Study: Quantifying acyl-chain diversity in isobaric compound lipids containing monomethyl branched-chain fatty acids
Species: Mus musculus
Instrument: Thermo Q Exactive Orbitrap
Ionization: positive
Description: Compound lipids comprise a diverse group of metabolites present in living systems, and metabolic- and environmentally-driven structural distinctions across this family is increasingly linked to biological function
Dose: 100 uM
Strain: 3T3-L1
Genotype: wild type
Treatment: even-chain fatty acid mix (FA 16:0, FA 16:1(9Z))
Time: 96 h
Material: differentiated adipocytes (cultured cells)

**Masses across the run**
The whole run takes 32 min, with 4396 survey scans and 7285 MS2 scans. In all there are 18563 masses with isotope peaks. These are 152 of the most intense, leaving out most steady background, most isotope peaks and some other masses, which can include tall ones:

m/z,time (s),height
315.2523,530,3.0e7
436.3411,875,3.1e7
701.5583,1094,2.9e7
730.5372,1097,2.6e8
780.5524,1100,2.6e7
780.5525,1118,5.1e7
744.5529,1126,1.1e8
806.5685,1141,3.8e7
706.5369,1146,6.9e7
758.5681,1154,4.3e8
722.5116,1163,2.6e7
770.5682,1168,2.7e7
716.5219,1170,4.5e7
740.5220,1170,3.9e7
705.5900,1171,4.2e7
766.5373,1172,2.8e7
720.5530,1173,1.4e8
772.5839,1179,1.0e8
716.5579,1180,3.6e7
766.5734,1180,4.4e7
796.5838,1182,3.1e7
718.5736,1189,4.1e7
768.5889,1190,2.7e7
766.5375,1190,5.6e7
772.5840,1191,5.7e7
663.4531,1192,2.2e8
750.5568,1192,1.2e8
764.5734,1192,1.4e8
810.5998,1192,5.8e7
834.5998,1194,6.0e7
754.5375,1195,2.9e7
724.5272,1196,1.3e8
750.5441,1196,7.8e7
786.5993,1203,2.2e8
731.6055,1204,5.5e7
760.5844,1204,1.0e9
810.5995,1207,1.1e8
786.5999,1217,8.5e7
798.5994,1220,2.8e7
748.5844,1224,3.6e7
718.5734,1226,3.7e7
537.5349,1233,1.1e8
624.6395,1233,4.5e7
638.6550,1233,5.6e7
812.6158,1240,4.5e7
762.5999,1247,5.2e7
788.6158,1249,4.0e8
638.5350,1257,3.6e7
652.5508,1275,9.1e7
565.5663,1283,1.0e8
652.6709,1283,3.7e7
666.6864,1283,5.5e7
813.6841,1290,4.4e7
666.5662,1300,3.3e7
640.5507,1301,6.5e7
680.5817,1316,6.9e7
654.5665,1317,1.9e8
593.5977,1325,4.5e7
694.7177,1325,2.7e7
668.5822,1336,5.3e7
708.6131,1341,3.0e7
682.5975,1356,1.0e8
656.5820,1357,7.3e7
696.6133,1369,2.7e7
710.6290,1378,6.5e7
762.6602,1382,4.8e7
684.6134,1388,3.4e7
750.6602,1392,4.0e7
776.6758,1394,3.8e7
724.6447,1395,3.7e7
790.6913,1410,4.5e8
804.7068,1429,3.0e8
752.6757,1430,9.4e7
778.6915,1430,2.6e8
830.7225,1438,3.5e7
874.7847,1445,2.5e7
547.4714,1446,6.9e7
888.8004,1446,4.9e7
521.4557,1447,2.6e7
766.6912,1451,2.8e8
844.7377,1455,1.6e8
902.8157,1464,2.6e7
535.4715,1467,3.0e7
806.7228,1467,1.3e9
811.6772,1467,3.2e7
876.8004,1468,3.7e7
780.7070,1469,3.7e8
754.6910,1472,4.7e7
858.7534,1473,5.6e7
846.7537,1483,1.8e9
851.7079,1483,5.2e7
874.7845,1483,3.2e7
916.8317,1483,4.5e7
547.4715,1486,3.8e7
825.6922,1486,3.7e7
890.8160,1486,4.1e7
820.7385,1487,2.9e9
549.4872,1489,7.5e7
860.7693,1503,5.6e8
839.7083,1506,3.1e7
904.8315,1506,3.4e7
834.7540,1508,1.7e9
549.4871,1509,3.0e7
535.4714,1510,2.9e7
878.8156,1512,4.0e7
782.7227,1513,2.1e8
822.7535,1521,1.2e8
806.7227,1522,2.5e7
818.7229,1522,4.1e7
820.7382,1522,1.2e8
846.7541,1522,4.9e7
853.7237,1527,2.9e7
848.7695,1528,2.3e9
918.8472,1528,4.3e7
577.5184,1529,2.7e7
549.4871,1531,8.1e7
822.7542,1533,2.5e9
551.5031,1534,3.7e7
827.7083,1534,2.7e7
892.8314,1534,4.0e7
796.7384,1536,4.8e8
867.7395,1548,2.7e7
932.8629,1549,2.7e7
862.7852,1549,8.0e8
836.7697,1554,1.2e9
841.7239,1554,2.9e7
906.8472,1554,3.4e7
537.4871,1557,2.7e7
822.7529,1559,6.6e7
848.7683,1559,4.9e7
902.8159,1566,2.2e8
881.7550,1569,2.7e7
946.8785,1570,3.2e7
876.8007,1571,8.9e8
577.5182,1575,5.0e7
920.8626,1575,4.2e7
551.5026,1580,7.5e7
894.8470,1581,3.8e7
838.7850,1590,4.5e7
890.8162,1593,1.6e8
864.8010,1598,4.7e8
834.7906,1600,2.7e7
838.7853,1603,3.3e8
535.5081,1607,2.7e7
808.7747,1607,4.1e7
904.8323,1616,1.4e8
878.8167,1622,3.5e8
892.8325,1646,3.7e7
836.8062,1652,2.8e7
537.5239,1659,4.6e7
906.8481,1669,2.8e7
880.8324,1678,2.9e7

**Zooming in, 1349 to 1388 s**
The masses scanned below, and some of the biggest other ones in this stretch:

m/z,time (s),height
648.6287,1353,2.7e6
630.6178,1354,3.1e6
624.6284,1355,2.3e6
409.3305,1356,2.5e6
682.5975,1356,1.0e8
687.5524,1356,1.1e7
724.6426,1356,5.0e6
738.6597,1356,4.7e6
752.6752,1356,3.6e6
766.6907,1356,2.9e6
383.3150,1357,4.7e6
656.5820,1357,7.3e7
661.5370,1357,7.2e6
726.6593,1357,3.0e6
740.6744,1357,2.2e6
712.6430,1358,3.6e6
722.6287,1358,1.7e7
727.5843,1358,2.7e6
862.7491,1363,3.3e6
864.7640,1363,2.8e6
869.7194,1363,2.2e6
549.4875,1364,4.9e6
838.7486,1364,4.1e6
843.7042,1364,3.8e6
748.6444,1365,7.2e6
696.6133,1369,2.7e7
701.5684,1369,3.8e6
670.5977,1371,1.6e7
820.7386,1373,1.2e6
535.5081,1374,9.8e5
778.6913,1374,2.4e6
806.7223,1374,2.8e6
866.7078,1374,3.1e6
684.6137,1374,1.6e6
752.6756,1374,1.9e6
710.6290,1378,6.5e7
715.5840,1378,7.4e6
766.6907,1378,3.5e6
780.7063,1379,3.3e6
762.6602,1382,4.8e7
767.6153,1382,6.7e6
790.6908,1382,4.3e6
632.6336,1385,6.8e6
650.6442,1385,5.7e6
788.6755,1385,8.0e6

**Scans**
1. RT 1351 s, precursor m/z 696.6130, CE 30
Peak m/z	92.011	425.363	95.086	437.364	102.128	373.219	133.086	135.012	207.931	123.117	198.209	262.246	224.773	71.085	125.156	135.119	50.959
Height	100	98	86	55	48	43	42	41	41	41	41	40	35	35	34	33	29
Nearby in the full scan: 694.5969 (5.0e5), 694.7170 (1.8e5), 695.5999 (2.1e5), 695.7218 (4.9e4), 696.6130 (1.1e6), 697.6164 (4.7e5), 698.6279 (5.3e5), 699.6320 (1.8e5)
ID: Best ion formula, uncertain: C42H82NO6+.

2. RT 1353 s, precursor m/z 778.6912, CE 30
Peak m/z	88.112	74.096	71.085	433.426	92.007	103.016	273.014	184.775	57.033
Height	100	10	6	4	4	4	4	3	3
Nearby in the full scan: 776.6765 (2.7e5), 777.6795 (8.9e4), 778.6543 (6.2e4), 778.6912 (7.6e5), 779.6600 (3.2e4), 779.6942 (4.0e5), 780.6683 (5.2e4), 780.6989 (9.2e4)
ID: Best ion formula, uncertain: C48H92NO6+.
Peak formulas, by exact mass: 71.085 C5H11+

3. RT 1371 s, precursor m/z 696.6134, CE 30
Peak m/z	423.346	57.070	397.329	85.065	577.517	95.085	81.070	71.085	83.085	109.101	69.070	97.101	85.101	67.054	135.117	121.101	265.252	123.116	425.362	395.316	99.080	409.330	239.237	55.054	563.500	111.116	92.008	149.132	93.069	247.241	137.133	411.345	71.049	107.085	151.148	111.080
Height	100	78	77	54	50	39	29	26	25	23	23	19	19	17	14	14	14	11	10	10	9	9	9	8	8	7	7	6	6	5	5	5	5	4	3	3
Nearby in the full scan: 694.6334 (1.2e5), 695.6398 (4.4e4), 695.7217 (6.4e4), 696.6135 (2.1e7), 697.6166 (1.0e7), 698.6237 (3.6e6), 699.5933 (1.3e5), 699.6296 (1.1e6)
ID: Best ion formula, uncertain: C42H82NO6+.
Peak formulas, by exact mass: 577.517 C37H69O4+; 563.500 C36H67O4+; 425.362 C26H49O4+; 423.346 C26H47O4+; 411.345 C25H47O4+; 409.330 C25H45O4+; 397.329 C24H45O4+; 395.316 C24H43O4+; 265.252 C18H33O+; 247.241 C18H31+; 239.237 C16H31O+; 149.132 C11H17+; 137.133 C10H17+; 135.117 C10H15+; 123.116 C9H15+; 121.101 C9H13+; 111.116 C8H15+; 109.101 C8H13+; 99.080 C6H11O+; 97.101 C7H13+; 95.085 C7H11+; 93.069 C7H9+; 85.101 C6H13+; 85.065 C5H9O+; 83.085 C6H11+; 81.070 C6H9+; 71.085 C5H11+; 71.049 C4H7O+; 69.070 C5H9+; 67.054 C5H7+; 57.070 C4H9+; 55.054 C4H7+

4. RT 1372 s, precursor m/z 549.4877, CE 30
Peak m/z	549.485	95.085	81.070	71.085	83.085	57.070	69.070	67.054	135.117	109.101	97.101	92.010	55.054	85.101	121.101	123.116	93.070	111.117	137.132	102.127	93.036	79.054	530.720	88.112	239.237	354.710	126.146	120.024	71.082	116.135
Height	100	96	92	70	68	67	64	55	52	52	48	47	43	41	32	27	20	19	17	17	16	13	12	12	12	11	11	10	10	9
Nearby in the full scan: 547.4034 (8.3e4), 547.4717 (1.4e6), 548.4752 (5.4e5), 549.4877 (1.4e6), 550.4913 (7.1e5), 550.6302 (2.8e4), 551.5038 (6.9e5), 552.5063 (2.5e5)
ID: The ion is C35H65O4+. Likely class: Glycerolipids.
Peak formulas, by exact mass: 549.485 C35H65O4+ precursor; 239.237 C16H31O+; 137.132 C10H17+; 135.117 C10H15+; 123.116 C9H15+; 121.101 C9H13+; 111.117 C8H15+; 109.101 C8H13+; 97.101 C7H13+; 95.085 C7H11+; 93.070 C7H9+; 85.101 C6H13+; 83.085 C6H11+; 81.070 C6H9+; 79.054 C6H7+; 71.085 C5H11+; 69.070 C5H9+; 67.054 C5H7+; 57.070 C4H9+; 55.054 C4H7+

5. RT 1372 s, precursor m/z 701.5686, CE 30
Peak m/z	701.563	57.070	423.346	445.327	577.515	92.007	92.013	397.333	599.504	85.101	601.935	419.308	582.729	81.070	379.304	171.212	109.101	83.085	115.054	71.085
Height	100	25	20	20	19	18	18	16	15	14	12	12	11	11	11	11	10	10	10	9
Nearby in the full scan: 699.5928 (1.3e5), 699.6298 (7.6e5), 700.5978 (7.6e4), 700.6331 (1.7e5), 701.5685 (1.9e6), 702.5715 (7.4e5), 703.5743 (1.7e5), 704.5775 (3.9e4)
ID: Best ion formula, uncertain: C42H78NaO6+.
Peak formulas, by exact mass: 701.563 C42H78NaO6+ precursor; 599.504 C39H67O4+; 577.515 C35H70NaO4+; 445.327 C26H46NaO4+; 423.346 C26H47O4+; 379.304 C20H43O6+; 115.054 C9H7+; 109.101 C8H13+; 85.101 C6H13+; 83.085 C6H11+; 81.070 C6H9+; 71.085 C5H11+; 57.070 C4H9+

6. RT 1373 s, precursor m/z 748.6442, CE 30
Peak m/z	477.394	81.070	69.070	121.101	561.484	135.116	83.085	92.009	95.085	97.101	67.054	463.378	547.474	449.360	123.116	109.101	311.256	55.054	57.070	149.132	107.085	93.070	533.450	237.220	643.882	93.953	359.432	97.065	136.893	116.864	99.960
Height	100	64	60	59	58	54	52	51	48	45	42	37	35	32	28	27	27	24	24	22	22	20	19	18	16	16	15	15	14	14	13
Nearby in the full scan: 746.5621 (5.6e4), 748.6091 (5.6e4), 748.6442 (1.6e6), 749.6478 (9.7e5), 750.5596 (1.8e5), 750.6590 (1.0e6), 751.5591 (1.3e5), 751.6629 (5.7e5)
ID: Level 3: TG 43:3 | C46H82O6 | [M+NH4]+. Only the total of carbons and double bonds is known.
Peak formulas, by exact mass: 477.394 C30H53O4+; 463.378 C29H51O4+; 449.360 C28H49O4+; 237.220 C16H29O+; 149.132 C11H17+; 135.116 C10H15+; 123.116 C9H15+; 121.101 C9H13+; 109.101 C8H13+; 107.085 C8H11+; 97.101 C7H13+; 97.065 C6H9O+; 95.085 C7H11+; 93.070 C7H9+; 83.085 C6H11+; 81.070 C6H9+; 69.070 C5H9+; 67.054 C5H7+; 57.070 C4H9+; 55.054 C4H7+

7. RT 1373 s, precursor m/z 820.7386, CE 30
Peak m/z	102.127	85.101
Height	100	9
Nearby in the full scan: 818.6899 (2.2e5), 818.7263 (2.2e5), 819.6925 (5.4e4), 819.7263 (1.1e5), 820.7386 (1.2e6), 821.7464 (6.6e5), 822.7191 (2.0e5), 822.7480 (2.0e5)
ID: Best ion formula, uncertain: C51H98NO6+. Likely class: Glycerolipids.
Peak formulas, by exact mass: 85.101 C6H13+

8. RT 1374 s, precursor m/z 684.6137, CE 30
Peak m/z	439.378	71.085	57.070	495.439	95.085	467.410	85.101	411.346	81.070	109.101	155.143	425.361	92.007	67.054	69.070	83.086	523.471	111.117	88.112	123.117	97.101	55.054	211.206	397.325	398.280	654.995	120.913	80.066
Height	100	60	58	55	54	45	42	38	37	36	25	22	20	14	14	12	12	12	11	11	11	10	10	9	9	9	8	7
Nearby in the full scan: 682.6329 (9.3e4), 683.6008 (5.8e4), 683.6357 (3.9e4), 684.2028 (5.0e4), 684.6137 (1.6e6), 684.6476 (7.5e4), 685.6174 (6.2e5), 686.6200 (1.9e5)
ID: The ion is C41H82NO6+. Likely class: Glycerolipids.
Peak formulas, by exact mass: 523.471 C33H63O4+; 495.439 C31H59O4+; 467.410 C29H55O4+; 439.378 C27H51O4+; 425.361 C26H49O4+; 411.346 C25H47O4+; 211.206 C14H27O+; 155.143 C10H19O+; 123.117 C9H15+; 111.117 C8H15+; 109.101 C8H13+; 97.101 C7H13+; 95.085 C7H11+; 85.101 C6H13+; 83.086 C6H11+; 81.070 C6H9+; 71.085 C5H11+; 69.070 C5H9+; 67.054 C5H7+; 57.070 C4H9+; 55.054 C4H7+

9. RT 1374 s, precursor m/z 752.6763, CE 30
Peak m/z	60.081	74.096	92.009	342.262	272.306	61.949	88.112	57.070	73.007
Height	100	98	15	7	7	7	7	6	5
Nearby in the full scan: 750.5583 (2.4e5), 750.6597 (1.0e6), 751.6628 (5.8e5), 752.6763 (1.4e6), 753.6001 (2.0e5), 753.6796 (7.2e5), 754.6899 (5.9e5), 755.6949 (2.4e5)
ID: Best ion formula, uncertain: C46H90NO6+.
Peak formulas, by exact mass: 57.070 C4H9+

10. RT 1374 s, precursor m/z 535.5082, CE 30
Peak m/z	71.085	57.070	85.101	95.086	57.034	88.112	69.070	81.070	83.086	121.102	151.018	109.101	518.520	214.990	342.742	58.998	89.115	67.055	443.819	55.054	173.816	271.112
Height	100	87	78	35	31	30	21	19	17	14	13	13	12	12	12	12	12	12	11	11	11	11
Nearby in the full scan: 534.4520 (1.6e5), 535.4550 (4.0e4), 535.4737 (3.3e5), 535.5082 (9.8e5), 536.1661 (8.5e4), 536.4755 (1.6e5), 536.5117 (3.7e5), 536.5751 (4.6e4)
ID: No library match. No formula scored well. By mass alone: 109.101 C8H13+, 88.112 C5H14N+, 85.101 C6H13+, 83.086 C6H11+, 81.070 C6H9+, 71.085 C5H11+, 69.070 C5H9+, 67.055 C5H7+, 57.070 C4H9+, 57.034 C3H5O+, 55.054 C4H7+.

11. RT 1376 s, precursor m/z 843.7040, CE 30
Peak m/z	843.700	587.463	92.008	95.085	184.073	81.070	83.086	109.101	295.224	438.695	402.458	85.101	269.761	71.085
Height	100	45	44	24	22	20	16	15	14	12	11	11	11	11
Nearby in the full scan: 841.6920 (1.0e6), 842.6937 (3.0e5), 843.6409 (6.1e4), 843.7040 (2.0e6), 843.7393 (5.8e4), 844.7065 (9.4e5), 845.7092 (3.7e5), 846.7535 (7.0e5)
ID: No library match. No formula scored well. By mass alone: 109.101 C8H13+, 95.085 C7H11+, 85.101 C6H13+, 83.086 C6H11+, 81.070 C6H9+, 71.085 C5H11+.

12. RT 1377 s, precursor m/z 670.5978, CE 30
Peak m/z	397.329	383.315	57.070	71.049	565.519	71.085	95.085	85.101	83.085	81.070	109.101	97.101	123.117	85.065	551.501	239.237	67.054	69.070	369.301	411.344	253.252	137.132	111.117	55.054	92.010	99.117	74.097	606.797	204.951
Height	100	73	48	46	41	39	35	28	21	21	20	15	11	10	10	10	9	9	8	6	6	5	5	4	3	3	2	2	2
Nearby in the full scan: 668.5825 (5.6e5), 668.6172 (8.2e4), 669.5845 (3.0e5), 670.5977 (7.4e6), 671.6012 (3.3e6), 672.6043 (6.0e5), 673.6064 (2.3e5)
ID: C40H80NO6+; most likely C40H76O6 as [M+NH4]+. No structure assigned. Likely class: Glycerolipids.
Peak formulas, by exact mass: 565.519 C36H69O4+; 551.501 C35H67O4+; 411.344 C25H47O4+; 397.329 C24H45O4+; 383.315 C23H43O4+; 253.252 C17H33O+; 239.237 C16H31O+; 137.132 C10H17+; 123.117 C9H15+; 111.117 C8H15+; 109.101 C8H13+; 97.101 C7H13+; 95.085 C7H11+; 85.101 C6H13+; 85.065 C5H9O+; 83.085 C6H11+; 81.070 C6H9+; 71.085 C5H11+; 71.049 C4H7O+; 69.070 C5H9+; 67.054 C5H7+; 57.070 C4H9+; 55.054 C4H7+

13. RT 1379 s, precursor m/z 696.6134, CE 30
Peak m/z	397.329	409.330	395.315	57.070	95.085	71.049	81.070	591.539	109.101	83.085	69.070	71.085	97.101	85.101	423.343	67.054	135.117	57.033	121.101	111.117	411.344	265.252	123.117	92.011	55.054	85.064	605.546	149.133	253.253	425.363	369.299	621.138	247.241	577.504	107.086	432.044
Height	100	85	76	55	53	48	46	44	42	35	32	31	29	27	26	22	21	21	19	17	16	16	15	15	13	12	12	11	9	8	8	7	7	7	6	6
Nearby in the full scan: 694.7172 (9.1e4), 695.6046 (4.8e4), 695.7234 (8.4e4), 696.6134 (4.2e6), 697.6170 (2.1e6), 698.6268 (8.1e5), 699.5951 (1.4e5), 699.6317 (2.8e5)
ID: Best ion formula, uncertain: C42H82NO6+.
Peak formulas, by exact mass: 409.330 C25H45O4+; 397.329 C24H45O4+; 395.315 C24H43O4+; 369.299 C22H41O4+; 265.252 C18H33O+; 253.253 C17H33O+; 247.241 C18H31+; 149.133 C11H17+; 135.117 C10H15+; 123.117 C9H15+; 121.101 C9H13+; 111.117 C8H15+; 109.101 C8H13+; 107.086 C8H11+; 97.101 C7H13+; 95.085 C7H11+; 85.101 C6H13+; 85.064 C5H9O+; 83.085 C6H11+; 81.070 C6H9+; 71.085 C5H11+; 71.049 C4H7O+; 69.070 C5H9+; 67.054 C5H7+; 57.070 C4H9+; 57.033 C3H5O+; 55.054 C4H7+

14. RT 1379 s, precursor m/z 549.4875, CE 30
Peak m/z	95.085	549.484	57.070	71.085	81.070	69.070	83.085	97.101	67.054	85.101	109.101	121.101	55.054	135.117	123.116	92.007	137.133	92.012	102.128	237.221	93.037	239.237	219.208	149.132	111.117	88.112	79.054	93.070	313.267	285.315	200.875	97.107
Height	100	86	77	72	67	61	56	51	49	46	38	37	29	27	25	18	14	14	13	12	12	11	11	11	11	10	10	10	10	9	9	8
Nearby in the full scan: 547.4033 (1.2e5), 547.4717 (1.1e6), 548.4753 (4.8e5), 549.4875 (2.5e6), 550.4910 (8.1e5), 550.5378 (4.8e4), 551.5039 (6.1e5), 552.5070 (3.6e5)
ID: C35H65O4+; most likely C35H66O5 as [M+H-H2O]+. No structure assigned. Likely class: Glycerolipids.
Peak formulas, by exact mass: 549.484 C35H65O4+ precursor; 285.315 C19H41O+; 239.237 C16H31O+; 237.221 C16H29O+; 149.132 C11H17+; 137.133 C10H17+; 135.117 C10H15+; 123.116 C9H15+; 121.101 C9H13+; 111.117 C8H15+; 109.101 C8H13+; 97.101 C7H13+; 95.085 C7H11+; 93.070 C7H9+; 85.101 C6H13+; 83.085 C6H11+; 81.070 C6H9+; 79.054 C6H7+; 71.085 C5H11+; 69.070 C5H9+; 67.054 C5H7+; 57.070 C4H9+; 55.054 C4H7+

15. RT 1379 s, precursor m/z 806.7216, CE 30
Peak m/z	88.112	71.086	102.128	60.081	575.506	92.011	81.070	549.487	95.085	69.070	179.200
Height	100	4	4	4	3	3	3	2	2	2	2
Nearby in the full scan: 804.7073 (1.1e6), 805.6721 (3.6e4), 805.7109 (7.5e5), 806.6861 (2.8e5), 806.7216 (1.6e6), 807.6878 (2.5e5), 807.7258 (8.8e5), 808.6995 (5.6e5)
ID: The ion is C50H96NO6+. Likely class: Glycerolipids.
Peak formulas, by exact mass: 71.086 C5H11+

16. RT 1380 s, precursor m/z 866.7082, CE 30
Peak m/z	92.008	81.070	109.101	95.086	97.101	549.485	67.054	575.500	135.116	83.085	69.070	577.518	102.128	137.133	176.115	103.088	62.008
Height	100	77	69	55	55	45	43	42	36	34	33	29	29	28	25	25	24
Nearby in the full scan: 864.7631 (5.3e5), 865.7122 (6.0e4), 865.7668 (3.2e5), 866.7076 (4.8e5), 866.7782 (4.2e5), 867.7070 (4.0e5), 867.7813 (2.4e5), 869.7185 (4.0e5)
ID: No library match. No formula scored well. By mass alone: 135.116 C10H15+, 109.101 C8H13+, 102.128 C6H16N+, 97.101 C7H13+, 95.086 C7H11+, 83.085 C6H11+, 81.070 C6H9+, 69.070 C5H9+, 67.054 C5H7+.

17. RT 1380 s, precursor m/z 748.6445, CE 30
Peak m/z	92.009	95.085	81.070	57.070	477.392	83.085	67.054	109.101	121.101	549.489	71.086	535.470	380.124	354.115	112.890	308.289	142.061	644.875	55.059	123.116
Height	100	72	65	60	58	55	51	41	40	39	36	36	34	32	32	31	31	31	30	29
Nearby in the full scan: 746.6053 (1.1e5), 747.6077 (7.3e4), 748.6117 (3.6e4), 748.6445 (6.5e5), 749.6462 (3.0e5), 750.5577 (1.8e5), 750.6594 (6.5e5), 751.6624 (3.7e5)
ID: Best ion formula, uncertain: C46H86NO6+.
Peak formulas, by exact mass: 535.470 C34H63O4+; 477.392 C30H53O4+; 123.116 C9H15+; 121.101 C9H13+; 109.101 C8H13+; 95.085 C7H11+; 83.085 C6H11+; 81.070 C6H9+; 71.086 C5H11+; 67.054 C5H7+; 57.070 C4H9+

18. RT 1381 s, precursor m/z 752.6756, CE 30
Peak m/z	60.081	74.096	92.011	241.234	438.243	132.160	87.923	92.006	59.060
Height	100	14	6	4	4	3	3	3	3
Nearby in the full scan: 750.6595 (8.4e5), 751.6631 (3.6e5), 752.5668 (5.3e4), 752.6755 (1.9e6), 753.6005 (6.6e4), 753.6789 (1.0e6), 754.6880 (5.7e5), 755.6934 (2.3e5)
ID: Best ion formula, uncertain: C46H90NO6+.
Peak formulas, by exact mass: 74.096 C4H12N+; 60.081 C3H10N+

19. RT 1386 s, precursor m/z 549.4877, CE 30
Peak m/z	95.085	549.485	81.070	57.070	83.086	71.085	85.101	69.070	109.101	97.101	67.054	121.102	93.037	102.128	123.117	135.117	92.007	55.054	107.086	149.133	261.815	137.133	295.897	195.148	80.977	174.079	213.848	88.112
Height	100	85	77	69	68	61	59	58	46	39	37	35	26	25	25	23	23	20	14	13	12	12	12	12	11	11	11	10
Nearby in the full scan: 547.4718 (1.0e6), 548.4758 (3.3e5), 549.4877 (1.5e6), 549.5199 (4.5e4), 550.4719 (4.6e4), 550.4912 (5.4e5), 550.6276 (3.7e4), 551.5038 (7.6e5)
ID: C35H65O4+; most likely C35H66O5 as [M+H-H2O]+. No structure assigned. Likely class: Glycerolipids.
Peak formulas, by exact mass: 549.485 C35H65O4+ precursor; 149.133 C11H17+; 137.133 C10H17+; 135.117 C10H15+; 123.117 C9H15+; 121.102 C9H13+; 109.101 C8H13+; 107.086 C8H11+; 97.101 C7H13+; 95.085 C7H11+; 85.101 C6H13+; 83.086 C6H11+; 81.070 C6H9+; 71.085 C5H11+; 69.070 C5H9+; 67.054 C5H7+; 57.070 C4H9+; 55.054 C4H7+

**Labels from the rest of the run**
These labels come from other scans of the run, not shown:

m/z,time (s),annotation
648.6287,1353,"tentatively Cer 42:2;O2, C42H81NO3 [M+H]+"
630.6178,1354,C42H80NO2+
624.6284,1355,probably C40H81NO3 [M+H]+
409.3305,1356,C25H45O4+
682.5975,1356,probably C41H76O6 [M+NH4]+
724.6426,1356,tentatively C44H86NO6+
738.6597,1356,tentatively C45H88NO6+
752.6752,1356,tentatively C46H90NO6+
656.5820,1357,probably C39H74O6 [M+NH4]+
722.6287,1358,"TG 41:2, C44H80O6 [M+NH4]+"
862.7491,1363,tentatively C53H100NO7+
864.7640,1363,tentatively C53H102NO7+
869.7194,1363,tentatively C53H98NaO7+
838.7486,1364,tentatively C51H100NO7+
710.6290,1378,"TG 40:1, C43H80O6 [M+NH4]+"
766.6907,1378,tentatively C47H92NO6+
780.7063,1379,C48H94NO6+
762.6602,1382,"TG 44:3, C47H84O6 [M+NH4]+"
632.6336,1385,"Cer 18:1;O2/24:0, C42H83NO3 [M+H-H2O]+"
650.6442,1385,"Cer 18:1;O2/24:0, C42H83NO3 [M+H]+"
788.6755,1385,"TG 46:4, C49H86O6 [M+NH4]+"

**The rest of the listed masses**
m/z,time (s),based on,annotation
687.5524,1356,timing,probably [M+Na]+ of the molecule that gives 682.5975 (C41H76O6)
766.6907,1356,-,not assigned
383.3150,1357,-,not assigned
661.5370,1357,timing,probably [M+Na]+ of the molecule that gives 656.5820 (C39H74O6)
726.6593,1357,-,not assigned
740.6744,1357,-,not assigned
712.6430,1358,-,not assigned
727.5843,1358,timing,probably [M+Na]+ of the molecule that gives 722.6287 (TG 41:2)
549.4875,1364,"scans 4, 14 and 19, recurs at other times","probably C35H66O5 [M+H-H2O]+ (perhaps background, or a peak's tail)"
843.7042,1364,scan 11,not assigned
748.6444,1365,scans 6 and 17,"TG 43:3, C46H82O6 [M+NH4]+"
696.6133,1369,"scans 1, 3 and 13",tentatively C42H82NO6+
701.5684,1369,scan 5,tentatively C42H78NaO6+
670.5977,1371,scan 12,probably C40H76O6 [M+NH4]+
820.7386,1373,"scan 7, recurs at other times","tentatively C51H98NO6+ (perhaps background, or a peak's tail)"
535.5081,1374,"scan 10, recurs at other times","not assigned (perhaps background, or a peak's tail)"
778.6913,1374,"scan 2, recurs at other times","tentatively C48H92NO6+ (perhaps background, or a peak's tail)"
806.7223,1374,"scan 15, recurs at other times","C50H96NO6+ (perhaps background, or a peak's tail)"
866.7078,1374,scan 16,not assigned
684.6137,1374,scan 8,C41H82NO6+
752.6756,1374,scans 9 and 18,tentatively C46H90NO6+
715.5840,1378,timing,probably [M+Na]+ of the molecule that gives 710.6290 (TG 40:1)
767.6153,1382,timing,probably [M+Na]+ of the molecule that gives 762.6602 (TG 44:3)
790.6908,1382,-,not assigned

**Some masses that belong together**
- At 1356 s, 2 masses probably come from one molecule, C41H76O6: 682.5975 [M+NH4]+ and 687.5524 [M+Na]+.
- At 1357 s, 2 masses probably come from one molecule, C39H74O6: 656.5820 [M+NH4]+ and 661.5370 [M+Na]+.
- At 1358 s, 2 masses probably come from one molecule, TG 41:2 (C44H80O6): 722.6287 [M+NH4]+ and 727.5843 [M+Na]+.
- At 1378 s, 2 masses probably come from one molecule, TG 40:1 (C43H80O6): 710.6290 [M+NH4]+ and 715.5840 [M+Na]+.
- At 1382 s, 2 masses probably come from one molecule, TG 44:3 (C47H84O6): 762.6602 [M+NH4]+ and 767.6153 [M+Na]+.